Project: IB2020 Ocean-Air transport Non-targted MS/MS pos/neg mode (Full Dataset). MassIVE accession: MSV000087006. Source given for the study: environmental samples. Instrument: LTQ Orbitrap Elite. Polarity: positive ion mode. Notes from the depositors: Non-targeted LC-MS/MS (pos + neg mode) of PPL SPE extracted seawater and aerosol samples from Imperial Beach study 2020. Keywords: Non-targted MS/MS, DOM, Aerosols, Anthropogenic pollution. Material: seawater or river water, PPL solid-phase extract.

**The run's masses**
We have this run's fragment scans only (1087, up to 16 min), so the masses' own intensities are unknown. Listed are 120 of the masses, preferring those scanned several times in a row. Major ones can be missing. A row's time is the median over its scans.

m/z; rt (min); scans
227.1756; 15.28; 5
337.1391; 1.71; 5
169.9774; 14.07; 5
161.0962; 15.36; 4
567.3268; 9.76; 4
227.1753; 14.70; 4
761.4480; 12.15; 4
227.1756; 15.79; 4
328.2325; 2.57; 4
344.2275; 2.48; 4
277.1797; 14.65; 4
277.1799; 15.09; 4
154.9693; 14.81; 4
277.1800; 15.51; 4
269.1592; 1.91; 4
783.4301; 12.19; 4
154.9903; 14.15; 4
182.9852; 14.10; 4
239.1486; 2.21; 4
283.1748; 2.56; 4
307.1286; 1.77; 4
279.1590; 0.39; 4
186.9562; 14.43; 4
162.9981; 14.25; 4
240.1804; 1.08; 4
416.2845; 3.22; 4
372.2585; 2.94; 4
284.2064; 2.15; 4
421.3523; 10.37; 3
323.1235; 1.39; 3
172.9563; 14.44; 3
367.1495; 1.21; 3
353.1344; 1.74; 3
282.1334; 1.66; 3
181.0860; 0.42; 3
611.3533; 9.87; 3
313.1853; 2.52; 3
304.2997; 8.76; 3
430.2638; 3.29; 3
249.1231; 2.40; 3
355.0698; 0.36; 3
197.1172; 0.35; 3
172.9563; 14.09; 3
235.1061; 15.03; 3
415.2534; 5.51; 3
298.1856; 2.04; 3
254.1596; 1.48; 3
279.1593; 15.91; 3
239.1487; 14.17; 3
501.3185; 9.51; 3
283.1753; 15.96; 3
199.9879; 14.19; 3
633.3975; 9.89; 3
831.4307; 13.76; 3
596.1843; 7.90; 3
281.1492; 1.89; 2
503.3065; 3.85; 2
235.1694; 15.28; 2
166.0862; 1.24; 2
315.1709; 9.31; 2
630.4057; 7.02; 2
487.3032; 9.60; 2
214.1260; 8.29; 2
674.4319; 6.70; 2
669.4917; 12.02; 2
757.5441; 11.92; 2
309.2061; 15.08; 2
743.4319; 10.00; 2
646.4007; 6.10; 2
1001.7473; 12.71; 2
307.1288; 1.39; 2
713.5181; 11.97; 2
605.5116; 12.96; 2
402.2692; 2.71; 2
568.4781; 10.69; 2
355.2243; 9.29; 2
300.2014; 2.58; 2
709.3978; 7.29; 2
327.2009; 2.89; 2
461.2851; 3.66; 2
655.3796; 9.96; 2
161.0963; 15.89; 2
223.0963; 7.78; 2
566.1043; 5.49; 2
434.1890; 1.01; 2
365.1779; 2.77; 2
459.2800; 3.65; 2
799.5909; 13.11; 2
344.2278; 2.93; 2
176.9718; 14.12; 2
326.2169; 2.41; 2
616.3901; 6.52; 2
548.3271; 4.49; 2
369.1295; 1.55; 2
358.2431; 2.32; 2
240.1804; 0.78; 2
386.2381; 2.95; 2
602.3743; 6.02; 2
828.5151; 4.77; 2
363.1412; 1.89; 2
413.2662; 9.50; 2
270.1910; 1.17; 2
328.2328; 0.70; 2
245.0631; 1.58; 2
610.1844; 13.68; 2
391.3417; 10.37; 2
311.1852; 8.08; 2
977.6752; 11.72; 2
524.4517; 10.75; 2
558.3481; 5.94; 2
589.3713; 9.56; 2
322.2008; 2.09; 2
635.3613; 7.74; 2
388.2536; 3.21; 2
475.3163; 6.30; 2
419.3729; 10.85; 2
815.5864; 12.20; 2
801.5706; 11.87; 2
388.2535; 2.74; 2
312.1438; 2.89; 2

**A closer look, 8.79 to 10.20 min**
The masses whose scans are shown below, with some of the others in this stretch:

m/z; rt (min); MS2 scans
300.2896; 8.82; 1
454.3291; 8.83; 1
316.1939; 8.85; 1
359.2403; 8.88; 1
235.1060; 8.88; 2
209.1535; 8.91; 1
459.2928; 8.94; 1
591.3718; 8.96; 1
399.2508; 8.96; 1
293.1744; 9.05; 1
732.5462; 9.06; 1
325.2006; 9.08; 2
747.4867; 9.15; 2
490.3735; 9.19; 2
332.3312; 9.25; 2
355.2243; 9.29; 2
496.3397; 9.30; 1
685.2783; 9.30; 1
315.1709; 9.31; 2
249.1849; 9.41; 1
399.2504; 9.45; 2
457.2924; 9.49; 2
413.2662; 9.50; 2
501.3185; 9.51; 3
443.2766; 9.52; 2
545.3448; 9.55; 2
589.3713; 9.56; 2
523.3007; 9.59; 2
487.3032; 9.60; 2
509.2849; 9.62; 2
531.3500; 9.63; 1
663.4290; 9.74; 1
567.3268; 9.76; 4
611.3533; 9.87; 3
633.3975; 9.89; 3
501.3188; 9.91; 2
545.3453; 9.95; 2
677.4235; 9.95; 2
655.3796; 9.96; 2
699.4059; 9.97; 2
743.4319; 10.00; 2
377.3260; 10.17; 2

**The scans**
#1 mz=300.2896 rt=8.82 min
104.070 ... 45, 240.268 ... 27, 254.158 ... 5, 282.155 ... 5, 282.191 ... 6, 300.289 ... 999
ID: Mass differences fit C2H4O2 to 240.268. Ion C18H38NO2+, likely [M+H]+ of C18H37NO2; structure open.

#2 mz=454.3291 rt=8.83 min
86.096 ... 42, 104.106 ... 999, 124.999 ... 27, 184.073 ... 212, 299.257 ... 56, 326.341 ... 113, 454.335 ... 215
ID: Likely the lipid LPC O-14:0 (C22H48NO6P, [M+H]+).

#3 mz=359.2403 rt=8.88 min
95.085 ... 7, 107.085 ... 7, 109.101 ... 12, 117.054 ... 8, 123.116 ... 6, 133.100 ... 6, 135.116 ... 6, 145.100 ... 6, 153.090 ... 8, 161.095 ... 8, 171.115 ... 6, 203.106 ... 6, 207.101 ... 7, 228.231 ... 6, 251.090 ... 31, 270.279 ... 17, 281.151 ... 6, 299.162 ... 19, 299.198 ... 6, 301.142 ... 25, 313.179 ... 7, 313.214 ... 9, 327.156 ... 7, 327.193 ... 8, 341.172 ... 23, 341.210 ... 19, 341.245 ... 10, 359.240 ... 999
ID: Ion formula C17H36NaO6+; adduct and structure open. Another ion of the same compound would help confirm this.

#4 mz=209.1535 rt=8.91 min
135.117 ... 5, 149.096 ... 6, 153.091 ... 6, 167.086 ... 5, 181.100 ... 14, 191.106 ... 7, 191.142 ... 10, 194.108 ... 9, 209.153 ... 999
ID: Mass differences fit H2O to 191.142, C4H8 to 153.091. Ion C13H21O2+, likely [M+H]+ of C13H20O2; structure open.

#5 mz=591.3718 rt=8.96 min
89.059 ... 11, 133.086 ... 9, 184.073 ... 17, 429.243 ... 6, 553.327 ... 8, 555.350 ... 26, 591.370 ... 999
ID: Mass differences fit 2 H2O to 555.350. Low-mass fragments fit 89.059 C4H9O2+. No confident formula. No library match.

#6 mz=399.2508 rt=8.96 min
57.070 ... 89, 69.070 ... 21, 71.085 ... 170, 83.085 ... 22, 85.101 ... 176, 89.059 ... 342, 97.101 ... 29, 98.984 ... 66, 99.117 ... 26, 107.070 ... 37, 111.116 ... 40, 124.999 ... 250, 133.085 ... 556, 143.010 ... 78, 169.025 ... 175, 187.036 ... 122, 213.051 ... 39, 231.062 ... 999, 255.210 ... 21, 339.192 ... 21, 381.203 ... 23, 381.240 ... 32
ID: Tentatively 2-[2-(2-dodecoxyethoxy)ethoxy]ethyl dihydrogen phosphate, CCCCCCCCCCCCOCCOCCOCCOP(=O)(O)O or a related isomer (C18H39O7P, [M+H]+).
Candidates for C18H39O7P [M+H]+, with the chance of each: 0.39 2-[2-(2-dodecoxyethoxy)ethoxy]ethyl dihydrogen phosphate, CCCCCCCCCCCCOCCOCCOCCOP(=O)(O)O; 0.61 not listed

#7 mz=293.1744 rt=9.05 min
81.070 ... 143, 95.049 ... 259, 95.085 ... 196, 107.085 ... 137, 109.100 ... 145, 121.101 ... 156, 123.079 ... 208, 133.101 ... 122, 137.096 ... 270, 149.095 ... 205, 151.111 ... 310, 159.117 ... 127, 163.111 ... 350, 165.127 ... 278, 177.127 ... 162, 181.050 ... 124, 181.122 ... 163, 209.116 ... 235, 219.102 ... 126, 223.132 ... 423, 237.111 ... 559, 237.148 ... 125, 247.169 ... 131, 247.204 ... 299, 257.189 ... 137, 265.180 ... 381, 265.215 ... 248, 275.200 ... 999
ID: Mass differences fit CH2O2 to 247.169, C4H8 to 237.111. Ion formula C17H25O4+; adduct and structure open.

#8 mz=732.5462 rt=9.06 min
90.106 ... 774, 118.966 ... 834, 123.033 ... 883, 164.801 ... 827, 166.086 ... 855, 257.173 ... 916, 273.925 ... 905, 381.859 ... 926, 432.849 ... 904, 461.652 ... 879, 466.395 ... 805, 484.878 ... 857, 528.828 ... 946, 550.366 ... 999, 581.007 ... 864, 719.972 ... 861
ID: Ion formula C36H78NO13+; adduct and structure open. This scan alone may not settle the call.

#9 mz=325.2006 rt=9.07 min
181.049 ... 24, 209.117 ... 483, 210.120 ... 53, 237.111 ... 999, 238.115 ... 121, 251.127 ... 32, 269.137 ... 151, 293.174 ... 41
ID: Mass differences fit C4H8 to 269.137. Ion C18H29O5+, likely [M+H]+ of C18H28O5; structure open.

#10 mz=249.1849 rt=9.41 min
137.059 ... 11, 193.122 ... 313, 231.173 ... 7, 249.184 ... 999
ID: Mass differences fit C4H8 to 193.122. Likely 3',5'-Bis(tert-butyl)-4'-hydroxyacetophenone, CC(=O)c1cc(C(C)(C)C)c(O)c(C(C)(C)C)c1 (C16H24O2, [M+H]+).
Candidates for C16H24O2 [M+H]+, with the chance of each: 0.75 3',5'-Bis(tert-butyl)-4'-hydroxyacetophenone, CC(=O)c1cc(C(C)(C)C)c(O)c(C(C)(C)C)c1; 0.03 1-(3,5-ditert-butyl-2-hydroxyphenyl)ethanone, CC(=O)c1cc(C(C)(C)C)cc(C(C)(C)C)c1O; 0.03 7-tert-butyl-2,2,8-trimethyl-3,4-dihydrochromen-6-ol, Cc1c2c(cc(O)c1C(C)(C)C)CCC(C)(C)O2; 0.19 not listed

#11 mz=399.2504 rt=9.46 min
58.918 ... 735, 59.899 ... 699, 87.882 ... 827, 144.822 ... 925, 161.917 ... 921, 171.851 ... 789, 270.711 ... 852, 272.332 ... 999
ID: Best ion formula, uncertain: C18H40O7P+.

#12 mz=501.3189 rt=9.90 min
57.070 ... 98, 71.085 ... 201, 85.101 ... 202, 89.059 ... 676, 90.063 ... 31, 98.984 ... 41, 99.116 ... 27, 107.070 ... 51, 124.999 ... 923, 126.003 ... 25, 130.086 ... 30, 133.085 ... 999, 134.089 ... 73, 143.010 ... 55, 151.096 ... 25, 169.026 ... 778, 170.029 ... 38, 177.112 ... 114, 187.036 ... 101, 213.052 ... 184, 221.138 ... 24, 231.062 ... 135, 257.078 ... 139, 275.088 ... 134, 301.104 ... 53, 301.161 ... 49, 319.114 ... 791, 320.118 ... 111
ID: Tentatively CCCCCCCCCCCCCOCCOCCOCCOCCOCCOP(=O)(O)O or a related isomer (C23H49O9P, [M+H]+). Class: Organic phosphoric acids and derivatives.
Candidates for C23H49O9P [M+H]+, with the chance of each: 0.21 CCCCCCCCCCCCCOCCOCCOCCOCCOCCOP(=O)(O)O; 0.79 not listed

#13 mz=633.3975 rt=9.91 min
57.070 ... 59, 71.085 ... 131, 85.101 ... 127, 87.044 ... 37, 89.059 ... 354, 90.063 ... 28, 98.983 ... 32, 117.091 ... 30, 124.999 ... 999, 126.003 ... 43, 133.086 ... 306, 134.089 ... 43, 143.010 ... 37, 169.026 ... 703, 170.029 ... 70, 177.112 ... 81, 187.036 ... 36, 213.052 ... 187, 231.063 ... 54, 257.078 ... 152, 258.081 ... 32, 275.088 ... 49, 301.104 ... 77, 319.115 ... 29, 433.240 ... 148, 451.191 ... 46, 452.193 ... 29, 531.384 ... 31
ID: Low-mass fragments fit 89.059 C4H9O2+, 85.101 C6H13+, 71.085 C5H11+, 57.070 C4H9+. Formula candidates: C34H58NaO9+, score 0.23. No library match.

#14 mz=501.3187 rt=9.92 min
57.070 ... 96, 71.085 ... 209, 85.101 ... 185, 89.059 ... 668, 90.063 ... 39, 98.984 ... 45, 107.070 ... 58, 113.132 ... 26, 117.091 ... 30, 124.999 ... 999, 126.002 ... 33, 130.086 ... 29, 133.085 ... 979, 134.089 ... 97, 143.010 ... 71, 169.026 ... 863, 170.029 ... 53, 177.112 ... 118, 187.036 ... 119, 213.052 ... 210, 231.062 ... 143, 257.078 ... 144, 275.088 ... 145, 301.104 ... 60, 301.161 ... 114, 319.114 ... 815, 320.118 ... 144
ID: Tentatively CCCCCCCCCCCCCOCCOCCOCCOCCOCCOP(=O)(O)O or a related isomer (C23H49O9P, [M+H]+).
Candidates for C23H49O9P [M+H]+, with the chance of each: 0.21 CCCCCCCCCCCCCOCCOCCOCCOCCOCCOP(=O)(O)O; 0.79 not listed

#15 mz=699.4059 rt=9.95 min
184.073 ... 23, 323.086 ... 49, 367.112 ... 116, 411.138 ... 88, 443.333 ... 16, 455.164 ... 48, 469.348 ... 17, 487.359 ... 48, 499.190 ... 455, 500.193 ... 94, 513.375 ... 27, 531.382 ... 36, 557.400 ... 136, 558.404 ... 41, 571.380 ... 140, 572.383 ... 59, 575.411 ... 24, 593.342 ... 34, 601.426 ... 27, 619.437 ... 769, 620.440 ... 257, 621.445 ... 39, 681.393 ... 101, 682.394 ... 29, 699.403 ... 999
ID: Mass differences fit H2O to 681.393, HPO3 to 619.437. Tentatively CCCCCCCCCCCCCOCCOCCOCCOCCOCCOCCOCCOCCOCCOP(=O)(O)O or a related isomer (C31H65O13P, [M+Na]+).

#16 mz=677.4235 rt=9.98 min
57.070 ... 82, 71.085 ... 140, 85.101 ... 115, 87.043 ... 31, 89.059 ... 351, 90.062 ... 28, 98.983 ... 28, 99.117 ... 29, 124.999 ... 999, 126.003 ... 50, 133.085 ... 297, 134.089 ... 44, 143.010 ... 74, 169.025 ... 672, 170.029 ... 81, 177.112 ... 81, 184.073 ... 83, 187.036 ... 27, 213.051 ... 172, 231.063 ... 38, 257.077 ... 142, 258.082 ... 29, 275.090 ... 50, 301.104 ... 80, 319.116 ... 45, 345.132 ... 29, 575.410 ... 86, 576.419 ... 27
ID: Elutes with scan 15, and together they fit one molecule, C31H65O13P, as [M+Na]+ there and [M+H]+ here. Tentatively CCCCCCCCCCCCCOCCOCCOCCOCCOCCOCCOCCOCCOCCOP(=O)(O)O or a related isomer (C31H65O13P, [M+H]+).

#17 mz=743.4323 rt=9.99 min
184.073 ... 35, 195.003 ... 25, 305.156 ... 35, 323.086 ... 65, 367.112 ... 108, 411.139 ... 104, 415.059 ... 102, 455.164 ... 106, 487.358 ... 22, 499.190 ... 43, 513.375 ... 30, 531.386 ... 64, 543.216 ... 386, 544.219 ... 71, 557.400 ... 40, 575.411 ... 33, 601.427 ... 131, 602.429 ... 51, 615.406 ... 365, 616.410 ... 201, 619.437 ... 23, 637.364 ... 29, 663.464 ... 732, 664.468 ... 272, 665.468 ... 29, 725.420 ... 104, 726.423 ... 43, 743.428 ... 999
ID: Mass differences fit H2O to 725.420, HPO3 to 663.464. No confident formula. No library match.

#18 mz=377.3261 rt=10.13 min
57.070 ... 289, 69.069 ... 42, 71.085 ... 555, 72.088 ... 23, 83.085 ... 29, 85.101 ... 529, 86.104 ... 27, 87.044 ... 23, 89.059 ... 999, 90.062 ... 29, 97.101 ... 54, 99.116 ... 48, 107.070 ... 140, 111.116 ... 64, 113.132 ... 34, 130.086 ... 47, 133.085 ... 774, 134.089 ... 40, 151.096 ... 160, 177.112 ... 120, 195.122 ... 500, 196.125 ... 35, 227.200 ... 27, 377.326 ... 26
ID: Tentatively 2-[2-[2-(2-tridecoxyethoxy)ethoxy]ethoxy]ethanol, CCCCCCCCCCCCCOCCOCCOCCOCCO or a related isomer (C21H44O5, [M+H]+).

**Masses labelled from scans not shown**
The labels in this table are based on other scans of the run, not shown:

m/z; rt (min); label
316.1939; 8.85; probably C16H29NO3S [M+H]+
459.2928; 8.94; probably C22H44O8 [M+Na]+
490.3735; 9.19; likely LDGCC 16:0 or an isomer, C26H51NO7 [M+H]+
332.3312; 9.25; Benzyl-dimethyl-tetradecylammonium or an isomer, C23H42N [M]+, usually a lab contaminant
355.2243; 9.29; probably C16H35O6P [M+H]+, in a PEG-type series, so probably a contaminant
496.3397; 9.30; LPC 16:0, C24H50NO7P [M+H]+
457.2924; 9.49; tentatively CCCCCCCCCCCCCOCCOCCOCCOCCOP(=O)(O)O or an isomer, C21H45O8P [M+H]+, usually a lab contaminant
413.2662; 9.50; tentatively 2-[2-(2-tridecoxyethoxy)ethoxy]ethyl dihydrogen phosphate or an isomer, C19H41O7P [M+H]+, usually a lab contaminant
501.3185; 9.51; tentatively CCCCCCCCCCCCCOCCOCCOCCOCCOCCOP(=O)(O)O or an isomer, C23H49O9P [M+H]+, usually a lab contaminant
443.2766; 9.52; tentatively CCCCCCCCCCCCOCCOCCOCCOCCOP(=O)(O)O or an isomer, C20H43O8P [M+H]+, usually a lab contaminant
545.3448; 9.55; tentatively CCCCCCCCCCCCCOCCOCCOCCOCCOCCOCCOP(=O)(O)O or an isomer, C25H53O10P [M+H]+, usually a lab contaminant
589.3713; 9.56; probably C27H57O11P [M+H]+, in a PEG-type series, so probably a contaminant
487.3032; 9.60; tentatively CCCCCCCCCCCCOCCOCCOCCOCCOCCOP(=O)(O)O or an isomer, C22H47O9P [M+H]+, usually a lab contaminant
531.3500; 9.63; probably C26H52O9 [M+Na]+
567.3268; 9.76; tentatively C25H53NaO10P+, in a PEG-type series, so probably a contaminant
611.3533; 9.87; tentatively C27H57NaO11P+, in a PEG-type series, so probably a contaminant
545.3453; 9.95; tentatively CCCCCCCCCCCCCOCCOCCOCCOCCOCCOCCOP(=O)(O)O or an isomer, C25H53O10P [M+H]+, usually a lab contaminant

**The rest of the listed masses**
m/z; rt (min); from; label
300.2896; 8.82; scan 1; probably C18H37NO2 [M+H]+
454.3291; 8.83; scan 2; likely LPC O-14:0, C22H48NO6P [M+H]+
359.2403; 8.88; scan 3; probably C17H36NaO6+
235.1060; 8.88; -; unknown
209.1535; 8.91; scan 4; probably C13H20O2 [M+H]+
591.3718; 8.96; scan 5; unknown
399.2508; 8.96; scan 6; tentatively 2-[2-(2-dodecoxyethoxy)ethoxy]ethyl dihydrogen phosphate or an isomer, C18H39O7P [M+H]+, usually a lab contaminant
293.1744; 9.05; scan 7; C17H25O4+
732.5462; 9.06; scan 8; probably C36H78NO13+
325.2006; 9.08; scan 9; probably C18H28O5 [M+H]+
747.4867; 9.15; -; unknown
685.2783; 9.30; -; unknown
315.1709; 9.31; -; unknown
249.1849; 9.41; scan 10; likely 3',5'-Bis(tert-butyl)-4'-hydroxyacetophenone, C16H24O2 [M+H]+, usually a lab contaminant
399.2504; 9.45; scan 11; tentatively C18H40O7P+, in a PEG-type series, so probably a contaminant
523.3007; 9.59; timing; probably [M+Na]+ of the molecule that gives 501.3185 (tentatively CCCCCCCCCCCCCOCCOCCOCCOCCOCCOP(=O)(O)O or an isomer), usually a lab contaminant
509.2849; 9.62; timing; probably [M+Na]+ of the molecule that gives 487.3032 (tentatively CCCCCCCCCCCCOCCOCCOCCOCCOCCOP(=O)(O)O or an isomer), usually a lab contaminant
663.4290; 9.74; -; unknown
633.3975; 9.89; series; probably a PEG-type polymer or detergent, in a series with steps of C2H4O
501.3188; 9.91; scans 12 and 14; tentatively CCCCCCCCCCCCCOCCOCCOCCOCCOCCOP(=O)(O)O or an isomer, C23H49O9P [M+H]+, usually a lab contaminant
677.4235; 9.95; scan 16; tentatively CCCCCCCCCCCCCOCCOCCOCCOCCOCCOCCOCCOCCOCCOP(=O)(O)O or an isomer, C31H65O13P [M+H]+, usually a lab contaminant
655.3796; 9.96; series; probably a PEG-type polymer or detergent, in a series with steps of C2H4O
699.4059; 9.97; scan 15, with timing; probably [M+Na]+ of the molecule that gives 677.4235 (C31H65O13P), usually a lab contaminant
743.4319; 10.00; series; probably a PEG-type polymer or detergent, in a series with steps of C2H4O
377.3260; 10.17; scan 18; tentatively 2-[2-[2-(2-tridecoxyethoxy)ethoxy]ethoxy]ethanol or an isomer, C21H44O5 [M+H]+, usually a lab contaminant

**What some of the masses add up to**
- At 9.51 min, 2 masses probably come from one molecule, tentatively CCCCCCCCCCCCCOCCOCCOCCOCCOCCOP(=O)(O)O or an isomer (C23H49O9P), usually a lab contaminant: 501.3185 [M+H]+ and 523.3007 [M+Na]+.
- At 9.60 min, 2 masses probably come from one molecule, tentatively CCCCCCCCCCCCOCCOCCOCCOCCOCCOP(=O)(O)O or an isomer (C22H47O9P), usually a lab contaminant: 487.3032 [M+H]+ and 509.2849 [M+Na]+.
- At 9.95 min, 2 masses probably come from one molecule, tentatively CCCCCCCCCCCCCOCCOCCOCCOCCOCCOCCOCCOCCOCCOP(=O)(O)O or an isomer (C31H65O13P), usually a lab contaminant: 677.4235 [M+H]+ and 699.4059 [M+Na]+.